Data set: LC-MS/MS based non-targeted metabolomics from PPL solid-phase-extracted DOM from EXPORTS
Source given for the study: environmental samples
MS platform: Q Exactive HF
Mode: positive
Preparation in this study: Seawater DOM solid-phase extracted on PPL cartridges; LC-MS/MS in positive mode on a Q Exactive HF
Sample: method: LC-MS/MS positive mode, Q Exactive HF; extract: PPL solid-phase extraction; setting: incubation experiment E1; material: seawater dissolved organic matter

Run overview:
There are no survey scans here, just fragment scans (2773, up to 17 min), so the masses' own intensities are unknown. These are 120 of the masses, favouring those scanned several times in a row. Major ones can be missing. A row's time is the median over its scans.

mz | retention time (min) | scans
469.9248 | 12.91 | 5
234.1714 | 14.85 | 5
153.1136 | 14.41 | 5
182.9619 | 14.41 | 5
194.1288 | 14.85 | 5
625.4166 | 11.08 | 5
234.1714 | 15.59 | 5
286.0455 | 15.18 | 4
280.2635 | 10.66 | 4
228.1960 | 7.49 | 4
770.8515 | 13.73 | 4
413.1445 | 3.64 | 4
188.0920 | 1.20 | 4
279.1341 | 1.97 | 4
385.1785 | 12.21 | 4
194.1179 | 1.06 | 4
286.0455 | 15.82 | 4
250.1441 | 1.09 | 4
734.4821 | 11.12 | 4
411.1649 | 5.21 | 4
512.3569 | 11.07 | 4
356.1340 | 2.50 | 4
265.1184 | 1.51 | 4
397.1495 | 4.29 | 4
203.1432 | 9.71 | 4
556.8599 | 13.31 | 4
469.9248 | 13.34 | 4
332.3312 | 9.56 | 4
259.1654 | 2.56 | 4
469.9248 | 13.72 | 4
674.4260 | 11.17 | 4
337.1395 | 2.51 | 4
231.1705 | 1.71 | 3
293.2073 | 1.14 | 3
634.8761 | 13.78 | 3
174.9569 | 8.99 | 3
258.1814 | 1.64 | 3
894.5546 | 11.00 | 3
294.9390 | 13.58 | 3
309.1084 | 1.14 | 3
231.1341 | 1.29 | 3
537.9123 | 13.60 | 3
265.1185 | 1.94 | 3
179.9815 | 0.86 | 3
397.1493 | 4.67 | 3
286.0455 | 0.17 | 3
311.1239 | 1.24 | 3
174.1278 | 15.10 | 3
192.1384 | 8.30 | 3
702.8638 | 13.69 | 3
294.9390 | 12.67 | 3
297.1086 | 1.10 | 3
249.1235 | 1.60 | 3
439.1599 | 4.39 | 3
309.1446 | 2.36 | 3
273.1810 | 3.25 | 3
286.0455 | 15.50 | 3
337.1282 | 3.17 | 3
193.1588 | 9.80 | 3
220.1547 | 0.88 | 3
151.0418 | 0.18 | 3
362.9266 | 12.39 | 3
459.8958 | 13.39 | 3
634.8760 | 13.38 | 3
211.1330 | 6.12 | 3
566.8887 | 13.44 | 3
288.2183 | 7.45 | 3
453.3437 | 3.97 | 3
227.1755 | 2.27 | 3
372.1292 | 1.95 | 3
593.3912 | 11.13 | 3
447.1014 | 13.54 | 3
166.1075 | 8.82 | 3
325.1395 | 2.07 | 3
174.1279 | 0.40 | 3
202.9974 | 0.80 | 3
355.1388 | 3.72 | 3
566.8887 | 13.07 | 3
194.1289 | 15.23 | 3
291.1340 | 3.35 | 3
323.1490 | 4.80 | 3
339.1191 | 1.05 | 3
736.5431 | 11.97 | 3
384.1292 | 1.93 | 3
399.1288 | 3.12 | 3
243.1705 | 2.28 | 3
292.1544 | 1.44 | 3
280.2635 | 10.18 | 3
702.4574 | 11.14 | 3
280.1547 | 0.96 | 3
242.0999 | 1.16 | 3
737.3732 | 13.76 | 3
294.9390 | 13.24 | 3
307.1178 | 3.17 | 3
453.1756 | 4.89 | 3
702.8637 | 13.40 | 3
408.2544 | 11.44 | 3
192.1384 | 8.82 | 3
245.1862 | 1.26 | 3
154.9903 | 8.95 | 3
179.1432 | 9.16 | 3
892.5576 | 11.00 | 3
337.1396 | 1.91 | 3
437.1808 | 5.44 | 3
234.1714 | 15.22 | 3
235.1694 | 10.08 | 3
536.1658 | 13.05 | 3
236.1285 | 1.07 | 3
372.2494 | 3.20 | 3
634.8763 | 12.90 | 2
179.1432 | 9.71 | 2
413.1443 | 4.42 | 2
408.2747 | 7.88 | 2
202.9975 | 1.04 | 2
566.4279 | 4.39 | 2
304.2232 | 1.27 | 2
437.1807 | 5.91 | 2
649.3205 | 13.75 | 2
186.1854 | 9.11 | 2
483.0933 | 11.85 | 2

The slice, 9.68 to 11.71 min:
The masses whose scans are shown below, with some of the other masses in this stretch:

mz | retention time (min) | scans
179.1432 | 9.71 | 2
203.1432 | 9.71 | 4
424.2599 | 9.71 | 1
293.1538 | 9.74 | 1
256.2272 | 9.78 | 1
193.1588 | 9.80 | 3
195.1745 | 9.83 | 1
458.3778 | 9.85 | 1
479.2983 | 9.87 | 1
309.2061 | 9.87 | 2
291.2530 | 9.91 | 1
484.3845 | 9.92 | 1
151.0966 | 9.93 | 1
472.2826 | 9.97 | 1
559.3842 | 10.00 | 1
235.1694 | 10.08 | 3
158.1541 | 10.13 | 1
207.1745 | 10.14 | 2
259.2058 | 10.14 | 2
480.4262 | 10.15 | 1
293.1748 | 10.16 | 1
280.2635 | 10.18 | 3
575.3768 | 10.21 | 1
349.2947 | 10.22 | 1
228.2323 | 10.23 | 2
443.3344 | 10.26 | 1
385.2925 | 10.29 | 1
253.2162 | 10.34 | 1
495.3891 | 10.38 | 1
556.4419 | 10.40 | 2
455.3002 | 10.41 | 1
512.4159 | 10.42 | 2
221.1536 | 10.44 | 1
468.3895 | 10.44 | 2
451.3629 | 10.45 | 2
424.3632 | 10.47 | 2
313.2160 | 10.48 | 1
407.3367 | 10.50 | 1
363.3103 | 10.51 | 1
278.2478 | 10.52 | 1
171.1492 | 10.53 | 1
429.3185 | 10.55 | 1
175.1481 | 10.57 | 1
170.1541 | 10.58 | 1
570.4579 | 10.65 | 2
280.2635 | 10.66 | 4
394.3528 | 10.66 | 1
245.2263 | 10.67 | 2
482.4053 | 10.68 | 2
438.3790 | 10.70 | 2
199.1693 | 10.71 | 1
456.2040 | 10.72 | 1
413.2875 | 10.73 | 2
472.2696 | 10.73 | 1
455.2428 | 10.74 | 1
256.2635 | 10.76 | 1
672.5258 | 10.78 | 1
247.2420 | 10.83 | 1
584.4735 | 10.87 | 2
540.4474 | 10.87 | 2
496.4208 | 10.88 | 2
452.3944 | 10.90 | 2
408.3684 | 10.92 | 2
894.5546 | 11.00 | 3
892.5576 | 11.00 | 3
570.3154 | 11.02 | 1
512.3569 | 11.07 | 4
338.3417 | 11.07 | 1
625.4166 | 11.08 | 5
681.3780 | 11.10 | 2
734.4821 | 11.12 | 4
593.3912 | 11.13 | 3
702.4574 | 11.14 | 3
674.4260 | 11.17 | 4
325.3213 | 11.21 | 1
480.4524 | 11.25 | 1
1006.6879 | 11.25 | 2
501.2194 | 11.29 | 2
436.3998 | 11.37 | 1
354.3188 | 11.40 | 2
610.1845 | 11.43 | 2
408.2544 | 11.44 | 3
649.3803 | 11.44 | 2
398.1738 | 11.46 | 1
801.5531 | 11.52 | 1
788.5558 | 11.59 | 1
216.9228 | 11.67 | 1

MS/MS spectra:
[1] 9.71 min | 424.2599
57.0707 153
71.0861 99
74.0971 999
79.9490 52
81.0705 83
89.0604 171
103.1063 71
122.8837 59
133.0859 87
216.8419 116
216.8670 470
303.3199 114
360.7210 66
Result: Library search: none. Formula: undetermined. Low-mass fragments fit 133.0859 C6H13O3+, 89.0604 C4H9O2+, 81.0705 C6H9+, 74.0971 C4H12N+, 71.0861 C5H11+. Possible markers: 89.0604 (polyethylene glycol unit).

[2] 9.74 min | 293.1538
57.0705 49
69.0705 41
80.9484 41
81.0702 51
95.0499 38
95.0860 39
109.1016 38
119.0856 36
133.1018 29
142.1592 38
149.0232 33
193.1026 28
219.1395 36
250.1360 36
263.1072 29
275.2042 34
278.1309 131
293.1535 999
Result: Tentative composition C20H21O2+.
Fragment ions:
- 57.0705 C4H9+
- 69.0705 C5H9+
- 81.0702 C6H9+
- 95.0499 C6H7O+
- 95.0860 C7H11+
- 109.1016 C8H13+
- 119.0856 C9H11+
- 133.1018 C10H13+
- 193.1026 C15H13+
- 250.1360 C18H18O+•
- 263.1072 C18H15O2+ (loss of C2H6)
- 278.1309 C19H18O2+•
- 293.1535 precursor

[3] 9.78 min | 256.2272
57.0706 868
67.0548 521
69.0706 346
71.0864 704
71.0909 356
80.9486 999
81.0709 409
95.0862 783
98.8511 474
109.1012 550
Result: Tentative composition C15H30NO2+. A better scan would help confirm this.
Fragment ions:
- 57.0706 C4H9+
- 67.0548 C5H7+
- 69.0706 C5H9+
- 71.0864 C5H11+
- 81.0709 C6H9+
- 95.0862 C7H11+
- 109.1012 C8H13+

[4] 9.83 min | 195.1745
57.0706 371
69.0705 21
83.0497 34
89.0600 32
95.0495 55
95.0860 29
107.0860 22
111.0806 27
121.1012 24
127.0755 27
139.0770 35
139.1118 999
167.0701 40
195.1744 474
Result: C13H23O+; most likely C13H22O as [M+H]+. No structure assigned.
Fragment ions:
- 57.0706 C4H9+
- 95.0495 C6H7O+
- 139.1118 C9H15O+ (loss of C4H8)
- 195.1744 precursor

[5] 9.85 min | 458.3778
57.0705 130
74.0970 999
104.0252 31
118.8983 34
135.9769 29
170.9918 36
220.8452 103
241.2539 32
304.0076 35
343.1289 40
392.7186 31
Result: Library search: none. Ranked ion formulas (unconfirmed): C33H48N+, score 0.55. Assuming C33H48N+: peaks explained: 74.0970 C4H12N+, 57.0705 C4H9+.

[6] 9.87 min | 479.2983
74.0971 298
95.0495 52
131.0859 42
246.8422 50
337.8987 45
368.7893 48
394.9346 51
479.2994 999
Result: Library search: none. Formula: undetermined. Low-mass fragments fit 131.0859 C10H11+, 95.0495 C6H7O+, 74.0971 C4H12N+.

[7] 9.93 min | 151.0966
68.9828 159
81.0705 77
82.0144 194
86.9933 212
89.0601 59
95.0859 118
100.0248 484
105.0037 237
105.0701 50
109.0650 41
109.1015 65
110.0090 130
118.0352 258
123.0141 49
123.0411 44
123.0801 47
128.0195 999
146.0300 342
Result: Composition C6H15O4+; not identified further. Some main peaks are unassigned, so the spectrum may be mixed.

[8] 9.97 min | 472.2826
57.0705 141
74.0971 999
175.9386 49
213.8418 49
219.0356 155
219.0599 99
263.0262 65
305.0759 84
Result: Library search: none. Formula: undetermined. Low-mass fragments fit 74.0971 C4H12N+, 57.0705 C4H9+.

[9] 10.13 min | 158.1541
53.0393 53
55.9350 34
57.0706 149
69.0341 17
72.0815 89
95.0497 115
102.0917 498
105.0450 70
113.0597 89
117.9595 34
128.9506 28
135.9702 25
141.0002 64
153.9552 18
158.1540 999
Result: C9H20NO+; most likely C9H19NO as [M+H]+. No structure assigned.
Fragment ions:
- 53.0393 C4H5+
- 57.0706 C4H9+
- 72.0815 C4H10N+ (loss of C5H10O)
- 102.0917 C5H12NO+ (loss of C4H8)
- 158.1540 precursor

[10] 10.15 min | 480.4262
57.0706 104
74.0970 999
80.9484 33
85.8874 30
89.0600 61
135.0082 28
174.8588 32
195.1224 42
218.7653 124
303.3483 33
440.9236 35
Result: Tentative composition C26H58NO6+. Likely class: Organooxygen compounds.
Fragment ions:
- 57.0706 C4H9+
- 195.1224 C8H19O5+

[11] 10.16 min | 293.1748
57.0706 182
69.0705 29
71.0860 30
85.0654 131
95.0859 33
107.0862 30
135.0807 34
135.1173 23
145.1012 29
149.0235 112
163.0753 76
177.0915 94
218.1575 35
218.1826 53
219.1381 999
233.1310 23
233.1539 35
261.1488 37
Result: C17H25O4+; most likely C17H24O4 as [M+H]+. No structure assigned.
Fragment ions:
- 57.0706 C4H9+
- 85.0654 C5H9O+
- 149.0235 C8H5O3+
- 163.0753 C10H11O2+
- 177.0915 C11H13O2+
- 219.1381 C14H19O2+ (loss of C3H6O2)

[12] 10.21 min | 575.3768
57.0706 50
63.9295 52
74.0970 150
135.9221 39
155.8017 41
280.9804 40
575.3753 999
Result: Composition C28H56NaO10+; not identified further. This ion alone may not settle the call.

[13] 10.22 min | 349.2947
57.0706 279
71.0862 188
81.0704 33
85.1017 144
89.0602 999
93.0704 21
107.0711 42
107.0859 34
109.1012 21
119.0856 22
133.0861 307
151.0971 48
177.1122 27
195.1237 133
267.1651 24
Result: Likely 2-[2-[2-(2-undecoxyethoxy)ethoxy]ethoxy]ethanol, CCCCCCCCCCCOCCOCCOCCOCCO or a close isomer (C19H40O5, [M+H]+). Likely class: Organooxygen compounds.
Fragment ions:
- 57.0706 C4H9+
- 71.0862 C5H11+
- 85.1017 C6H13+
- 107.0711 C4H11O3+
- 151.0971 C6H15O4+
- 195.1237 C8H19O5+

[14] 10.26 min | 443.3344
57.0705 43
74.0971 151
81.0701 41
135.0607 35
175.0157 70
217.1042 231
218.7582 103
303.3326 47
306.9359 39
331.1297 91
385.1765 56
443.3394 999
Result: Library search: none. Formula: undetermined. Low-mass fragments fit 81.0701 C6H9+, 74.0971 C4H12N+, 57.0705 C4H9+.

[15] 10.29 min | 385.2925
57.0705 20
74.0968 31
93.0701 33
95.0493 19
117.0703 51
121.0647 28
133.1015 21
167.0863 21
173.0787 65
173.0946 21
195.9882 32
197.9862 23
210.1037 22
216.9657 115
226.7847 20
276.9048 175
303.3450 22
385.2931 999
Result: Composition C20H42NaO5+; not identified further. This ion alone may not settle the call.

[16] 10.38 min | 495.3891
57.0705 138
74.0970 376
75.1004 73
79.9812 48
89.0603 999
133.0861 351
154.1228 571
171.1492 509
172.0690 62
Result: Composition C26H55O8+; not identified further. Likely class: Organooxygen compounds. A better scan would help confirm this.
Fragment ions:
- 57.0705 C4H9+
- 89.0603 C4H9O2+
- 133.0861 C6H13O3+

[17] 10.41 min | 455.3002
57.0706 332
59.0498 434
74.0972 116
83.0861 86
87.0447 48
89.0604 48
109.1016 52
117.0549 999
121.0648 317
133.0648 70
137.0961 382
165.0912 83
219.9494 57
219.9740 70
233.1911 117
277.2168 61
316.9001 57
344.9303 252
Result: [M+H]+ of C25H42O7; a weak lead is CCCCCCCCc1ccc(OCCOCCOCCOCCOCC(=O)OC)cc1 or something close to it.
Fragment ions:
- 57.0706 C4H9+
- 59.0498 C3H7O+
- 83.0861 C6H11+
- 87.0447 C4H7O2+
- 109.1016 C8H13+
- 117.0549 C5H9O3+
- 121.0648 C8H9O+
- 133.0648 C9H9O+
- 137.0961 C9H13O+
- 165.0912 C10H13O2+
- 233.1911 C16H25O+
- 277.2168 C18H29O2+
Chance of each structure for C25H42O7 [M+H]+:
- CCCCCCCCc1ccc(OCCOCCOCCOCCOCC(=O)OC)cc1, p=0.35
- something else, p=0.65

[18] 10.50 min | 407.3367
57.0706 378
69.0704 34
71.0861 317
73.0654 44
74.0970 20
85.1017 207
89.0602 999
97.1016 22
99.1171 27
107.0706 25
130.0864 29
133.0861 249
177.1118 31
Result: [M+H]+, C22H46O6, CCCCCCCCCCCCOCCOCCOCCOCCOCCO, Laureth-5 [level 2] The spectrum does not place double bonds or branches. Compound class: Organic oxygen compounds > Organooxygen compounds.
Fragment ions:
- 57.0706 C4H9+
- 69.0704 C5H9+
- 71.0861 C5H11+
- 73.0654 C4H9O+
- 85.1017 C6H13+
- 97.1016 C7H13+
- 99.1171 C7H15+

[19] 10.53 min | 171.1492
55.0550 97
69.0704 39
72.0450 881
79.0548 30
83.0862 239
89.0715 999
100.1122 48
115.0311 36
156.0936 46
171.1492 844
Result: C9H19N2O+; most likely C9H18N2O as [M+H]+. No structure assigned.
Fragment ions:
- 55.0550 C4H7+
- 72.0450 C3H6NO+ (loss of C6H13N)
- 83.0862 C6H11+ (loss of C3H8N2O)
- 89.0715 C3H9N2O+ (loss of C6H10)
- 100.1122 C6H14N+ (loss of C3H5NO)
- 171.1492 precursor
Chance of each structure for C9H18N2O [M+H]+:
- 3-Cyclohexyl-1,1-dimethylurea, CN(C)C(=O)NC1CCCCC1, p=0.14
- something else, p=0.86

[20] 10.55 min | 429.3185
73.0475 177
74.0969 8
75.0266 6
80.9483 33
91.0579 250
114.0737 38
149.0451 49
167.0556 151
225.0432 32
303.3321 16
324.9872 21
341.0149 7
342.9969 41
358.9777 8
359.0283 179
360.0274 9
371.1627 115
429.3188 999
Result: Appears at about the same time as scan 18, and together they fit one molecule, C22H46O6, as [M+H]+ there and [M+Na]+ here. That would make the ion C22H46NaO6+.

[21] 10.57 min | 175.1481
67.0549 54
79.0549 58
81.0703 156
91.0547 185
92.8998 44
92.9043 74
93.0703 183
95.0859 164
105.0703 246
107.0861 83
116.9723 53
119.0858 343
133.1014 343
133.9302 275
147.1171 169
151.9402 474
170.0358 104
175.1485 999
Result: Composition C13H19+; not identified further.
Fragment ions:
- 67.0549 C5H7+
- 79.0549 C6H7+ (loss of C7H12)
- 81.0703 C6H9+ (loss of C7H10)
- 91.0547 C7H7+ (loss of C6H12)
- 93.0703 C7H9+ (loss of C6H10)
- 95.0859 C7H11+ (loss of C6H8)
- 105.0703 C8H9+ (loss of C5H10)
- 107.0861 C8H11+ (loss of C5H8)
- 119.0858 C9H11+ (loss of C4H8)
- 133.1014 C10H13+ (loss of C3H6)
- 147.1171 C11H15+ (loss of C2H4)
- 175.1485 precursor

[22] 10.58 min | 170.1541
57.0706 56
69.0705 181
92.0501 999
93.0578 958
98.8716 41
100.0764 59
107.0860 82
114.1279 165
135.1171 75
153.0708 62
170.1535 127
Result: C10H20NO+; most likely C10H19NO as [M+H]+. No structure assigned.

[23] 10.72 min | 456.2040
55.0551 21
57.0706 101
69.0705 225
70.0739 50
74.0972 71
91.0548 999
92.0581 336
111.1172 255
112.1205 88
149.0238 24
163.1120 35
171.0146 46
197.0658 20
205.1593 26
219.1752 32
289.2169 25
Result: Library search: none. Formula: undetermined. Low-mass fragments fit 111.1172 C8H15+, 91.0548 C7H7+, 69.0705 C5H9+. Possible markers: 91.0548 (benzyl or tropylium).

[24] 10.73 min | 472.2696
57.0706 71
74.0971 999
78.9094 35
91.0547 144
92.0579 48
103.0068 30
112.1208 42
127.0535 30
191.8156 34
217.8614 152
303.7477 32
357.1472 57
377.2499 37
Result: Composition C27H38NO6+; not identified further. Likely class: Benzene and substituted derivatives. A better scan would help confirm this.
Fragment ions:
- 57.0706 C4H9+
- 91.0547 C7H7+

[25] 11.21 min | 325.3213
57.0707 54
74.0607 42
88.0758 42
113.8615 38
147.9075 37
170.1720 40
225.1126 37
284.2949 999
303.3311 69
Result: Tentative composition C20H41N2O+.
Fragment ions:
- 57.0707 C4H9+
- 74.0607 C3H8NO+
- 88.0758 C4H10NO+
- 284.2949 C18H38NO+ (loss of C2H3N)

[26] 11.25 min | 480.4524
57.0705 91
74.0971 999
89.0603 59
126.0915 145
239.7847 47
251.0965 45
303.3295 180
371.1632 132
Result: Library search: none. Ranked ion formulas (unconfirmed): C29H58N3O2+, score 0.38. Low-mass fragments fit 126.0915 C7H12NO+, 89.0603 C4H9O2+, 74.0971 C4H12N+, 57.0705 C4H9+.

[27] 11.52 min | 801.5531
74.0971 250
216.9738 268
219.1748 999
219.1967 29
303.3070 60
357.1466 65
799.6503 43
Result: [M+NH4]+ of C48H69N3O6; best candidate, uncertain: Irganox 3114, CC(C)(C)c1cc(Cn2c(=O)n(Cc3cc(C(C)(C)C)c(O)c(C(C)(C)C)c3)c(=O)n(Cc3cc(C(C)(C)C)c(O)c(C(C)(C)C)c3)c2=O)cc(C(C)(C)C)c1O.
Fragment ions:
- 74.0971 C4H12N+
- 219.1748 C15H23O+
- 357.1466 C19H21N2O5+
Chance of each structure for C48H69N3O6 [M+NH4]+:
- Irganox 3114, CC(C)(C)c1cc(Cn2c(=O)n(Cc3cc(C(C)(C)C)c(O)c(C(C)(C)C)c3)c(=O)n(Cc3cc(C(C)(C)C)c(O)c(C(C)(C)C)c3)c2=O)cc(C(C)(C)C)c1O, p=0.65
- something else, p=0.35

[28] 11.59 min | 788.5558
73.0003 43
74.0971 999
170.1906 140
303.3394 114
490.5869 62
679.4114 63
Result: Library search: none. Formula: undetermined. Low-mass fragments fit 170.1906 C11H24N+, 74.0971 C4H12N+.

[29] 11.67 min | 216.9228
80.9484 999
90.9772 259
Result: Likely inorganic or metal-containing ion.

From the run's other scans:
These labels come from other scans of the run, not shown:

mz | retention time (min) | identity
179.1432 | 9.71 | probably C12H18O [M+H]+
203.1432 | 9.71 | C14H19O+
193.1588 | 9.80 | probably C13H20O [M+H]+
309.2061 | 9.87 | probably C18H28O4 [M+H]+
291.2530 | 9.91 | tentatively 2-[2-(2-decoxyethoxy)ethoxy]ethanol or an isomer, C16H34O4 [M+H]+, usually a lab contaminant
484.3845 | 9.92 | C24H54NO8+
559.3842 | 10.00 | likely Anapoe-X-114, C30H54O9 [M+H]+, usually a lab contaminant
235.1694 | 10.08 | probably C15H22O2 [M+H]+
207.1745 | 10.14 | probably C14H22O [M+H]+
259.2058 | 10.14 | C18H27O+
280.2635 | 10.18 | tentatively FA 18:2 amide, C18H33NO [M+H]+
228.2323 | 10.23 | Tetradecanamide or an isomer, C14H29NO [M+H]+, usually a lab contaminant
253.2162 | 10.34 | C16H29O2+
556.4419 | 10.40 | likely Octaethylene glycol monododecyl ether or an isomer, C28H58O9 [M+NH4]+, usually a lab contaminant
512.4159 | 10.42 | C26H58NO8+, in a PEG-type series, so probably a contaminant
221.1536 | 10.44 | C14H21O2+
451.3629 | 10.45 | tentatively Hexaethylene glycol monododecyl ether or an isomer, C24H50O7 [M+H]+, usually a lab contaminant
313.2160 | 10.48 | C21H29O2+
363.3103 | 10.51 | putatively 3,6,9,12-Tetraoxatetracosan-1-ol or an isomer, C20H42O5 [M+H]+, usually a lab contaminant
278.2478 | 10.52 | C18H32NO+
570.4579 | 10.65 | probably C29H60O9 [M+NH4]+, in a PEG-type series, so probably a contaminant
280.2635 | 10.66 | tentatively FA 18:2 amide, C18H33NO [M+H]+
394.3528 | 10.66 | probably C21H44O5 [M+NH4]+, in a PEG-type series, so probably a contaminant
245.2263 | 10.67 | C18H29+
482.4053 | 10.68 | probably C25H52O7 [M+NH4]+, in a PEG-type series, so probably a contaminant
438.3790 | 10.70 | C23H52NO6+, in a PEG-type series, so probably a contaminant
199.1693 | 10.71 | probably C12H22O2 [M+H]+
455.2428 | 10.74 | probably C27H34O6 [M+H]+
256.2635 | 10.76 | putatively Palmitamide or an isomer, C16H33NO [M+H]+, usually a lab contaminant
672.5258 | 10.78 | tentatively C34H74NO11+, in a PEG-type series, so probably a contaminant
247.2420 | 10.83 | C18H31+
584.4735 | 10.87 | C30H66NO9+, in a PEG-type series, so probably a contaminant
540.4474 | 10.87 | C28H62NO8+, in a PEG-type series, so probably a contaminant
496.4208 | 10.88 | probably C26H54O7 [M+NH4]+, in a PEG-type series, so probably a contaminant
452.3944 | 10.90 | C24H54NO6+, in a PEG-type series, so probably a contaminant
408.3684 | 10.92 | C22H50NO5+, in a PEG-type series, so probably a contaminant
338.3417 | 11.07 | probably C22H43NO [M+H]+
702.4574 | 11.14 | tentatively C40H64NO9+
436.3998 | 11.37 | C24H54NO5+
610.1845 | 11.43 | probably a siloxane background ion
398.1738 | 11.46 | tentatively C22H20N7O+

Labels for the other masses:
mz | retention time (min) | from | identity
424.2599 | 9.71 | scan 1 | no label
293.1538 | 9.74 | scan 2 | tentatively C20H21O2+
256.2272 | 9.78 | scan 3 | tentatively C15H30NO2+
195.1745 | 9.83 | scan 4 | probably C13H22O [M+H]+
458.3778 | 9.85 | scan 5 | no label
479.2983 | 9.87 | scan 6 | no label
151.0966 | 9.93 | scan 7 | probably C6H15O4+ (the spectrum may be mixed)
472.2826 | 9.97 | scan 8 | no label
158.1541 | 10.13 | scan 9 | probably C9H19NO [M+H]+
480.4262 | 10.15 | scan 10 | tentatively C26H58NO6+
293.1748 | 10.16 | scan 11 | probably C17H24O4 [M+H]+
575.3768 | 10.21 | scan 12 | probably C28H56NaO10+
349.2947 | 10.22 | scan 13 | likely 2-[2-[2-(2-undecoxyethoxy)ethoxy]ethoxy]ethanol or an isomer, C19H40O5 [M+H]+, usually a lab contaminant
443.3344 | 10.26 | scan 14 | no label
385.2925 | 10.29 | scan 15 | probably C20H42NaO5+
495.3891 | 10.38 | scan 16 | probably C26H55O8+, in a PEG-type series, so probably a contaminant
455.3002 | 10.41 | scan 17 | tentatively CCCCCCCCc1ccc(OCCOCCOCCOCCOCC(=O)OC)cc1 or an isomer, C25H42O7 [M+H]+, usually a lab contaminant
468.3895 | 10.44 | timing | probably [M+NH4]+ of the molecule that gives 451.3629 (tentatively Hexaethylene glycol monododecyl ether or an isomer), usually a lab contaminant
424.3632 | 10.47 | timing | probably [M+NH4]+ of the molecule that gives 407.3367 (putatively Laureth-5 or an isomer), usually a lab contaminant
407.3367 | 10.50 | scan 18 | putatively Laureth-5 or an isomer, C22H46O6 [M+H]+, usually a lab contaminant
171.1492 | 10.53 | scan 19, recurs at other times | probably C9H18N2O [M+H]+ (perhaps background, or a peak's tail)
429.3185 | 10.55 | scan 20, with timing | probably [M+Na]+ of the molecule that gives 407.3367 (putatively Laureth-5 or an isomer), usually a lab contaminant
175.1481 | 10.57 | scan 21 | C13H19+
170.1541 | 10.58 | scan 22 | probably C10H19NO [M+H]+
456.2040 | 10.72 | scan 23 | no label
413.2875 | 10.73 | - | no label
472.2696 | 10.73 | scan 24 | probably C27H38NO6+
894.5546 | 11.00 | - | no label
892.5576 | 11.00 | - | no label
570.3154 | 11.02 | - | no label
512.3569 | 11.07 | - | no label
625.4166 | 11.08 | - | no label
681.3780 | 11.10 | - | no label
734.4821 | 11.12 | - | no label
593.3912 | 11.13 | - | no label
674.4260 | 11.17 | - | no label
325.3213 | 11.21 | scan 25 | tentatively C20H41N2O+
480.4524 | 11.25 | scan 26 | no label
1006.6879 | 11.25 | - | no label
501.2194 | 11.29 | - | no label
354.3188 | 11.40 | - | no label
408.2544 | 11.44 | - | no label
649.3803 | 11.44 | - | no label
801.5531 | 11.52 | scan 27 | tentatively Irganox 3114, C48H69N3O6 [M+NH4]+, usually a lab contaminant
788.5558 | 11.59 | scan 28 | no label
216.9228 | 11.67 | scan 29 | probably an inorganic or metal-containing ion

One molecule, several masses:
- At 10.45 min, 2 masses probably come from one molecule, tentatively Hexaethylene glycol monododecyl ether or an isomer (C24H50O7), usually a lab contaminant: 451.3629 [M+H]+ and 468.3895 [M+NH4]+.
- At 10.50 min, 3 masses probably come from one molecule, putatively Laureth-5 or an isomer (C22H46O6), usually a lab contaminant: 407.3367 [M+H]+, 429.3185 [M+Na]+ and 424.3632 [M+NH4]+.